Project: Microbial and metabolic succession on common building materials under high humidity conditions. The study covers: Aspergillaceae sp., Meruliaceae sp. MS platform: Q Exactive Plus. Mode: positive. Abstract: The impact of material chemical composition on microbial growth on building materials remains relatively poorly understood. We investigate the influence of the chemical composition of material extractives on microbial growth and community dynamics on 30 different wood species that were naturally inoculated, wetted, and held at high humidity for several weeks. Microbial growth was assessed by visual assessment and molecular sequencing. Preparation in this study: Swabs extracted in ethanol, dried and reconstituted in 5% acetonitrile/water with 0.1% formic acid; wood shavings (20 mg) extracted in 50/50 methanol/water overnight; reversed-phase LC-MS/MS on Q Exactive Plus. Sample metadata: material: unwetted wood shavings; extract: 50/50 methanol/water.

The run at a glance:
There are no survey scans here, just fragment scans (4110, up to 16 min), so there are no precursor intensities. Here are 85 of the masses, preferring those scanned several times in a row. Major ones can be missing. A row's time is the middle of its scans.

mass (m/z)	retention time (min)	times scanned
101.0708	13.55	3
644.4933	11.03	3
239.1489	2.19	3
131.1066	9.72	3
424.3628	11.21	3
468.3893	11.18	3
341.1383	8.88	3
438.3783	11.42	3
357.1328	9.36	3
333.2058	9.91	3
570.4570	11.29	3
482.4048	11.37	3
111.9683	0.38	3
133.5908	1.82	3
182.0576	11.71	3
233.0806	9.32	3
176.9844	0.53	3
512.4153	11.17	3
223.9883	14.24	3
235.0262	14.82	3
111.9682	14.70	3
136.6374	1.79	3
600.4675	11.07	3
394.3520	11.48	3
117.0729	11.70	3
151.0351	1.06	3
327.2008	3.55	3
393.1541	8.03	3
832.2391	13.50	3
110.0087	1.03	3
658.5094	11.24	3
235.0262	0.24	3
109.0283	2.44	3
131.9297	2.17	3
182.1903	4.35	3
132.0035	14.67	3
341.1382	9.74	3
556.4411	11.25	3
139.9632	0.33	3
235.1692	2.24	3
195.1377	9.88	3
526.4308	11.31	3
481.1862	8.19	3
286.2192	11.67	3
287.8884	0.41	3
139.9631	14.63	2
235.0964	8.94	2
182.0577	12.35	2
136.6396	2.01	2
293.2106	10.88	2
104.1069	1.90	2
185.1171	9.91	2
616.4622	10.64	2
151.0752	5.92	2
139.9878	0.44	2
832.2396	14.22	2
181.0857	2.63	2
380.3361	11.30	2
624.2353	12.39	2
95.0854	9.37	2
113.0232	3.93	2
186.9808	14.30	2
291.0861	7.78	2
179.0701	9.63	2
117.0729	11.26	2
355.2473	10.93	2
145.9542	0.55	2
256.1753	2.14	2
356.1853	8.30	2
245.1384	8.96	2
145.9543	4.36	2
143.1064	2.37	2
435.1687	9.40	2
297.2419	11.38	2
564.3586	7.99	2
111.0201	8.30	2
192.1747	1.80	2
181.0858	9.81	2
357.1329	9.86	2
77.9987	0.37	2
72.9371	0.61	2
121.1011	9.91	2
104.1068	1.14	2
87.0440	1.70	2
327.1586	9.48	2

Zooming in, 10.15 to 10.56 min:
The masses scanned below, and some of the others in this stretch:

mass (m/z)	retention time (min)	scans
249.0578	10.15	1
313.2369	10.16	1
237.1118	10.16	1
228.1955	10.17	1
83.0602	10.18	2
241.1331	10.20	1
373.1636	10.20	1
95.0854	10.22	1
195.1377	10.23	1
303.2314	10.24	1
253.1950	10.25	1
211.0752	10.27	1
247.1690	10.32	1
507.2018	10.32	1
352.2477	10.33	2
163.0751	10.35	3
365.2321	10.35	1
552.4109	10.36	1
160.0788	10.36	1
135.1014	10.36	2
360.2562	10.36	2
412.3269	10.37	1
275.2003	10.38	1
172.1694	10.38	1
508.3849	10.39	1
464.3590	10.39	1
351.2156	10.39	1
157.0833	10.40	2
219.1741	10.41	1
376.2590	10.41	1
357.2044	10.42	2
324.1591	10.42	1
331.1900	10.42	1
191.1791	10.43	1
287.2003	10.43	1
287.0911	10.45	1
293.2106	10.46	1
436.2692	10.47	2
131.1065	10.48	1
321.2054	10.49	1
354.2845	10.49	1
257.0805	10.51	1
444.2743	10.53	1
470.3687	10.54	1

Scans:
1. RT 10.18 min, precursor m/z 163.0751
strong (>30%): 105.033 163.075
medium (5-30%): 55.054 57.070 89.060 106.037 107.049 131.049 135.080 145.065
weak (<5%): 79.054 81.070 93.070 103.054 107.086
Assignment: Composition C10H11O2+; not identified further. Confidence 1.00.
Peaks:
- 55.054: C4H7+ (loss of C6H4O2)
- 105.033: C7H5O+ (loss of C3H6O)
- 107.049: C7H7O+ (loss of C3H4O)
- 131.049: C9H7O+ (loss of CH4O)
- 135.080: C9H11O+ (loss of CO)
- 145.065: C10H9O+ (loss of H2O)
- 163.075: C10H11O2+ (precursor)

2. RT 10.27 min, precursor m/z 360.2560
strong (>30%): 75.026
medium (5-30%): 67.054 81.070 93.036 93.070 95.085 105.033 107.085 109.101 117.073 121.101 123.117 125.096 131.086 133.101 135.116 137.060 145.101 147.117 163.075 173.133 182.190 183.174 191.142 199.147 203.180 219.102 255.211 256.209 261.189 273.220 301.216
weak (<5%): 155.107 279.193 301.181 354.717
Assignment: Tentative composition C19H38NO3S+. Confidence 0.58.
Peaks:
- 67.054: C5H7+
- 75.026: C3H7S+
- 81.070: C6H9+
- 93.036: C3H9OS+
- 93.070: C7H9+
- 95.085: C7H11+
- 105.033: C7H5O+
- 107.085: C8H11+
- 109.101: C8H13+
- 117.073: C6H13S+
- 121.101: C9H13+
- 123.117: C9H15+
- 125.096: C8H13O+
- 131.086: C10H11+
- 133.101: C10H13+
- 135.116: C10H15+
- 137.060: C8H9O2+
- 145.101: C11H13+
- 147.117: C11H15+
- 155.107: C9H15O2+
- 163.075: C10H11O2+
- 173.133: C13H17+
- 182.190: C12H24N+ (loss of C7H14O3S)
- 183.174: C12H23O+ (loss of C7H15NO2S)
- 191.142: C13H19O+
- 255.211: C19H27+
- 256.209: C15H30NS+ (loss of C4H8O3)
- 261.189: C14H29O2S+ (loss of C5H9NO)
- 273.220: C19H29O+
- 301.181: C16H29O3S+ (loss of C3H9N)

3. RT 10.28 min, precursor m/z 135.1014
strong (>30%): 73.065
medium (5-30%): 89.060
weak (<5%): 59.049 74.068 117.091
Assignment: Composition C6H15O3+; not identified further. Confidence 1.00.
Peaks:
- 73.065: C4H9O+ (loss of C2H6O2)
- 89.060: C4H9O2+ (loss of C2H6O)

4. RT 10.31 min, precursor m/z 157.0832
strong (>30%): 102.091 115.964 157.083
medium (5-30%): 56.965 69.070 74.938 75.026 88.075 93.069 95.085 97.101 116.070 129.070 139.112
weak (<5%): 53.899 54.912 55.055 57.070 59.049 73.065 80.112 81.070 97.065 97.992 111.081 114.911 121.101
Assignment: Tentative composition C6H14NaO3+. Some main peaks are unassigned, so the spectrum may be mixed.

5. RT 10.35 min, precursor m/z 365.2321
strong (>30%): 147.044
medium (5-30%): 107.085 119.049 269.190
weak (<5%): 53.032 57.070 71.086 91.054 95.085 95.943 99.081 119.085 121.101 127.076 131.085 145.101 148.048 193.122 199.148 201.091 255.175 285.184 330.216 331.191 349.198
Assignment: Formula candidates: C21H33O5+, score 0.65. Under C21H33O5+: peaks explained: 285.184 C19H25O2+, 269.190 C19H25O+, 147.044 C9H7O2+, 121.101 C9H13+, 119.049 C8H7O+, 107.085 C8H11+, 95.085 C7H11+.

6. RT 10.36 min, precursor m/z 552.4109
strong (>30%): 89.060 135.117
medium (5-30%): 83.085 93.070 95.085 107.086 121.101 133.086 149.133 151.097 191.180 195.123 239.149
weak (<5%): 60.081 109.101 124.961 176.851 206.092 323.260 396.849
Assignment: Tentative composition C28H58NO9+. Confidence 0.64.
Peaks:
- 83.085: C6H11+
- 89.060: C4H9O2+
- 93.070: C7H9+
- 95.085: C7H11+
- 107.086: C8H11+
- 109.101: C8H13+
- 121.101: C9H13+
- 133.086: C6H13O3+
- 135.117: C10H15+
- 149.133: C11H17+
- 151.097: C6H15O4+
- 191.180: C14H23+
- 195.123: C8H19O5+
- 239.149: C10H23O6+

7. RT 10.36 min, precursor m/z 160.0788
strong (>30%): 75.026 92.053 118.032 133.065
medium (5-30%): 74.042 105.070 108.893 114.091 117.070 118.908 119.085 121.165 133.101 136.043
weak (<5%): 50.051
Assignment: Tentative composition C7H14NOS+. Confidence 0.57.
Peaks:
- 75.026: C3H7S+ (loss of C4H7NO)
- 92.053: C3H10NS+ (loss of C4H4O)
- 114.091: C6H12NO+ (loss of CH2S)
- 118.032: C4H8NOS+ (loss of C3H6)

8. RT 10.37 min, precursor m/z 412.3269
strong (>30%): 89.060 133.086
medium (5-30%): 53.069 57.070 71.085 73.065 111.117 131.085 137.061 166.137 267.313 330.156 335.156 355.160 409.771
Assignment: Likely formula C20H42O7 ([M+NH4]+, ion C20H46NO7+). Confidence 0.94.
Structure candidates for C20H42O7 [M+NH4]+, most likely first:
- 47% CCCCCCCCOCCOCCOCCOCCOCCOCCO
- 4% CCCCC(CC)COCCOCCOCCOCCOCCOCCO
- 49% something else
Peaks:
- 57.070: C4H9+
- 71.085: C5H11+
- 73.065: C4H9O+
- 89.060: C4H9O2+
- 111.117: C8H15+
- 131.085: C10H11+
- 133.086: C6H13O3+

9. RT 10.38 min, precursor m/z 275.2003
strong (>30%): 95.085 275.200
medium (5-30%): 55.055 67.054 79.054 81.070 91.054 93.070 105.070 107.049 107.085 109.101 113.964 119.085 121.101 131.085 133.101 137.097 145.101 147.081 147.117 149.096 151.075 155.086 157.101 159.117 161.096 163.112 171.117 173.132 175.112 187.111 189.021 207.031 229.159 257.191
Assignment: Composition C18H27O2+; not identified further. Confidence 1.00. Class: Fatty Acyls. Possibly formed in the source.
Peaks:
- 55.055: C4H7+
- 67.054: C5H7+
- 79.054: C6H7+ (loss of C12H20O2)
- 81.070: C6H9+ (loss of C12H18O2)
- 91.054: C7H7+ (loss of C11H20O2)
- 93.070: C7H9+ (loss of C11H18O2)
- 95.085: C7H11+ (loss of C11H16O2)
- 105.070: C8H9+ (loss of C10H18O2)
- 107.049: C7H7O+ (loss of C11H20O)
- 107.085: C8H11+ (loss of C10H16O2)
- 109.101: C8H13+ (loss of C10H14O2)
- 119.085: C9H11+ (loss of C9H16O2)
- 121.101: C9H13+ (loss of C9H14O2)
- 131.085: C10H11+ (loss of C8H16O2)
- 133.101: C10H13+ (loss of C8H14O2)
- 137.097: C9H13O+ (loss of C9H14O)
- 145.101: C11H13+ (loss of C7H14O2)
- 147.081: C10H11O+ (loss of C8H16O)
- 147.117: C11H15+ (loss of C7H12O2)
- 149.096: C10H13O+ (loss of C8H14O)
- 151.075: C9H11O2+ (loss of C9H16)
- 157.101: C12H13+ (loss of C6H14O2)
- 159.117: C12H15+ (loss of C6H12O2)
- 161.096: C11H13O+ (loss of C7H14O)
- 163.112: C11H15O+ (loss of C7H12O)
- 171.117: C13H15+ (loss of C5H12O2)
- 173.132: C13H17+ (loss of C5H10O2)
- 175.112: C12H15O+ (loss of C6H12O)
- 187.111: C13H15O+ (loss of C5H12O)
- 229.159: C16H21O+ (loss of C2H6O)
- 257.191: C18H25O+ (loss of H2O)
- 275.200: C18H27O2+ (precursor)

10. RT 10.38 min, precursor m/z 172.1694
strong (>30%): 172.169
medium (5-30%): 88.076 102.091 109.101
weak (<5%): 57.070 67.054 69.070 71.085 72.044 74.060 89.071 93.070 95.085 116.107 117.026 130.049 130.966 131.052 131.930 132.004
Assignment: Likely formula C10H21NO ([M+H]+, ion C10H22NO+). Confidence 0.93.
Structure candidates for C10H21NO [M+H]+, most likely first:
- 44% Decanamide, CCCCCCCCCC(N)=O
- 56% something else
Peaks:
- 57.070: C4H9+ (loss of C6H13NO)
- 67.054: C5H7+
- 69.070: C5H9+ (loss of C5H13NO)
- 71.085: C5H11+ (loss of C5H11NO)
- 72.044: C3H6NO+ (loss of C7H16)
- 74.060: C3H8NO+ (loss of C7H14)
- 88.076: C4H10NO+ (loss of C6H12)
- 93.070: C7H9+
- 95.085: C7H11+
- 102.091: C5H12NO+ (loss of C5H10)
- 109.101: C8H13+
- 116.107: C6H14NO+ (loss of C4H8)
- 172.169: C10H22NO+ (precursor)

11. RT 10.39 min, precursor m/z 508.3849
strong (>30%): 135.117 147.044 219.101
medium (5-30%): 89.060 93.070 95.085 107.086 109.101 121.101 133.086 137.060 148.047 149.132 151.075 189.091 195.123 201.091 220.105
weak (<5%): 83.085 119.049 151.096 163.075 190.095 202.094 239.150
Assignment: Fragments with one fitting formula: 149.132 C11H17+, 135.117 C10H15+, 133.086 C6H13O3+, 121.101 C9H13+, 109.101 C8H13+, 107.086 C8H11+, 95.085 C7H11+, 93.070 C7H9+, 89.060 C4H9O2+.

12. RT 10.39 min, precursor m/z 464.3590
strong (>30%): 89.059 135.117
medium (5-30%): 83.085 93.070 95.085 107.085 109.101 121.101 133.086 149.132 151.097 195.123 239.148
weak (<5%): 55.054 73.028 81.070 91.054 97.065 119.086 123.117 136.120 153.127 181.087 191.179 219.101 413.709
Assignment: Formula candidates: C24H50NO7+, score 0.70. The first would be C24H46O7 as [M+NH4]+. Under C24H50NO7+: fragment formulas: 239.148 C10H23O6+, 195.123 C8H19O5+, 153.127 C10H17O+, 151.097 C6H15O4+, 149.132 C11H17+, 135.117 C10H15+, 121.101 C9H13+, 109.101 C8H13+, 107.085 C8H11+, 95.085 C7H11+, 93.070 C7H9+, 91.054 C7H7+, 83.085 C6H11+, 81.070 C6H9+.

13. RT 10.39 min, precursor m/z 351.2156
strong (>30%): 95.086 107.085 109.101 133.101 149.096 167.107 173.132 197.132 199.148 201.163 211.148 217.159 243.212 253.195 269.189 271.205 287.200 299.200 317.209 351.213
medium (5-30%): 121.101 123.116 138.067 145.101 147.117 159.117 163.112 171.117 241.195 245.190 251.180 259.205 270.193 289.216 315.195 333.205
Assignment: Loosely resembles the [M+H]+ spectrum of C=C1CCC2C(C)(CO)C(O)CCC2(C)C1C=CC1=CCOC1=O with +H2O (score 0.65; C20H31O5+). Formula candidates: C20H31O5+, score 0.90. Under C20H31O5+: fragment formulas: 333.205 C20H29O4+, 315.195 C20H27O3+, 289.216 C19H29O2+, 287.200 C19H27O2+, 271.205 C19H27O+, 269.189 C19H25O+, 259.205 C18H27O+, 253.195 C19H25+, 251.180 C19H23+, 245.190 C17H25O+, 241.195 C18H25+, 217.159 C15H21O+, 201.163 C15H21+, 199.148 C15H19+, 173.132 C13H17+, 171.117 C13H15+, 167.107 C10H15O2+, 163.112 C11H15O+, 159.117 C12H15+, 149.096 C10H13O+, 147.117 C11H15+, 145.101 C11H13+, 133.101 C10H13+, 123.116 C9H15+, 121.101 C9H13+, 109.101 C8H13+, 107.085 C8H11+, 95.086 C7H11+. Mass differences fit H2O to 333.205, 2 H2O to 315.195, CH2O2 + H2O to 287.200.

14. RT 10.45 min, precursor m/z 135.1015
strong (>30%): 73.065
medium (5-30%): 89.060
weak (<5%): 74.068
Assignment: [M+H]+ of C6H14O3, probably 2-(2-Ethoxyethoxy)ethanol, CCOCCOCCO. Confidence 0.80.
Structure candidates for C6H14O3 [M+H]+, most likely first:
- 80% 2-(2-Ethoxyethoxy)ethanol, CCOCCOCCO
- 20% something else
Peaks:
- 73.065: C4H9O+ from *CCOCC
- 89.060: C4H9O2+ (loss of C2H6O)

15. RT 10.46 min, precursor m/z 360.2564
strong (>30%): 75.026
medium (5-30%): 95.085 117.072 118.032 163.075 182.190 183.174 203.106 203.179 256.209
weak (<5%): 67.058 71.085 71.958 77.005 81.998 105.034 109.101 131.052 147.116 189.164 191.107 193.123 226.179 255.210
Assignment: Tentative composition C19H38NO3S+. Another ion of the same compound would help confirm this. Confidence 0.74.
Peaks:
- 75.026: C3H7S+
- 95.085: C7H11+
- 105.034: C7H5O+
- 109.101: C8H13+
- 117.072: C6H13S+
- 118.032: C4H8NOS+
- 147.116: C11H15+
- 163.075: C10H11O2+
- 182.190: C12H24N+ (loss of C7H14O3S)
- 183.174: C12H23O+ (loss of C7H15NO2S)
- 191.107: C12H15O2+
- 193.123: C12H17O2+
- 255.210: C19H27+
- 256.209: C15H30NS+ (loss of C4H8O3)

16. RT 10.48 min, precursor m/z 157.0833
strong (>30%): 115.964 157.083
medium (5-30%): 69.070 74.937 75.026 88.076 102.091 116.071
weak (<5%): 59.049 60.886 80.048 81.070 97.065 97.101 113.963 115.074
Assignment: Fragments with one fitting formula: 116.071 C5H10NO2+, 88.076 C4H10NO+, 59.049 C3H7O+.

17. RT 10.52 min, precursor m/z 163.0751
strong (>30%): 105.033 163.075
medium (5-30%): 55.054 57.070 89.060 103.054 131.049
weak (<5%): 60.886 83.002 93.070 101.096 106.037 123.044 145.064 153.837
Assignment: Composition C10H11O2+; not identified further. Confidence 1.00.
Peaks:
- 55.054: C4H7+ (loss of C6H4O2)
- 103.054: C8H7+ (loss of C2H4O2)
- 105.033: C7H5O+ (loss of C3H6O)
- 123.044: C7H7O2+ (loss of C3H4)
- 131.049: C9H7O+ (loss of CH4O)
- 145.064: C10H9O+ (loss of H2O)
- 163.075: C10H11O2+ (precursor)

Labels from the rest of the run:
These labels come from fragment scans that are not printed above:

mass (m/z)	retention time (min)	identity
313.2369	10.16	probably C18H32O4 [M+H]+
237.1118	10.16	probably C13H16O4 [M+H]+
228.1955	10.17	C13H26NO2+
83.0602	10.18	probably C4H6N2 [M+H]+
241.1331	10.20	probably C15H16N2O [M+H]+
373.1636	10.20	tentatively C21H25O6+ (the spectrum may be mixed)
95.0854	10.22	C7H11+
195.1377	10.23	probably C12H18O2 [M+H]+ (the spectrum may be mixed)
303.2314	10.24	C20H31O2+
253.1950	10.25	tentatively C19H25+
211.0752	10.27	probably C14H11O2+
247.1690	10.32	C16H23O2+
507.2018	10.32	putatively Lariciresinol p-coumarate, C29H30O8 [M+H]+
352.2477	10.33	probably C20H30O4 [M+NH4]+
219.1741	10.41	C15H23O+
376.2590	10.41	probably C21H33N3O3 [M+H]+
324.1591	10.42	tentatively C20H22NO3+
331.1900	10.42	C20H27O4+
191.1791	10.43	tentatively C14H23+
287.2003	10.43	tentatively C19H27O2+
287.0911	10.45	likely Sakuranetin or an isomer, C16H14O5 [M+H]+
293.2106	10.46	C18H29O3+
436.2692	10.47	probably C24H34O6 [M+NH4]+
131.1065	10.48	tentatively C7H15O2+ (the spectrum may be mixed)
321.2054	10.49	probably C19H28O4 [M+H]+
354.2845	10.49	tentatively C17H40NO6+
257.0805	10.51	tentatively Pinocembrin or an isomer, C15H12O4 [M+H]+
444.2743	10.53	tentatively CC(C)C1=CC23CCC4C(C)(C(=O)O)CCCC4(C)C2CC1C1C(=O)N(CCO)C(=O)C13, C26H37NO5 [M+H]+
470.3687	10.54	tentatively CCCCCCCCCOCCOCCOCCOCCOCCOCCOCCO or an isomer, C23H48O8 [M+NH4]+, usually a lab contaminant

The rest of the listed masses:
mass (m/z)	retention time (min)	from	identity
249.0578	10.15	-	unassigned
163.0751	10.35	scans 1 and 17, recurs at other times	C10H11O2+ (perhaps background, or a peak's tail)
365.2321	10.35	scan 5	unassigned
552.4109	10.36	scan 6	tentatively C28H58NO9+
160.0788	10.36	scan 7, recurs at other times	tentatively C7H14NOS+ (perhaps background, or a peak's tail)
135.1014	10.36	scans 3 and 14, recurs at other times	likely 2-(2-Ethoxyethoxy)ethanol, C6H14O3 [M+H]+, usually a lab contaminant (perhaps background, or a peak's tail)
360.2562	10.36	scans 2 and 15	tentatively C19H38NO3S+
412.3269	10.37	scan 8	probably C20H42O7 [M+NH4]+
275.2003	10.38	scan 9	C18H27O2+
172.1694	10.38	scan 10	probably C10H21NO [M+H]+
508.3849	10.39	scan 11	unassigned
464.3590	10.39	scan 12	unassigned
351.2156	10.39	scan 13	unassigned
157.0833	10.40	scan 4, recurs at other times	tentatively C6H14NaO3+ (the spectrum may be mixed) (perhaps background, or a peak's tail)
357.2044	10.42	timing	probably [M+Na]+ of the molecule that gives 352.2477 (C20H30O4)

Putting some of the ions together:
- At 10.33 min, 2 masses probably come from one molecule, C20H30O4: 352.2477 [M+NH4]+ and 357.2044 [M+Na]+.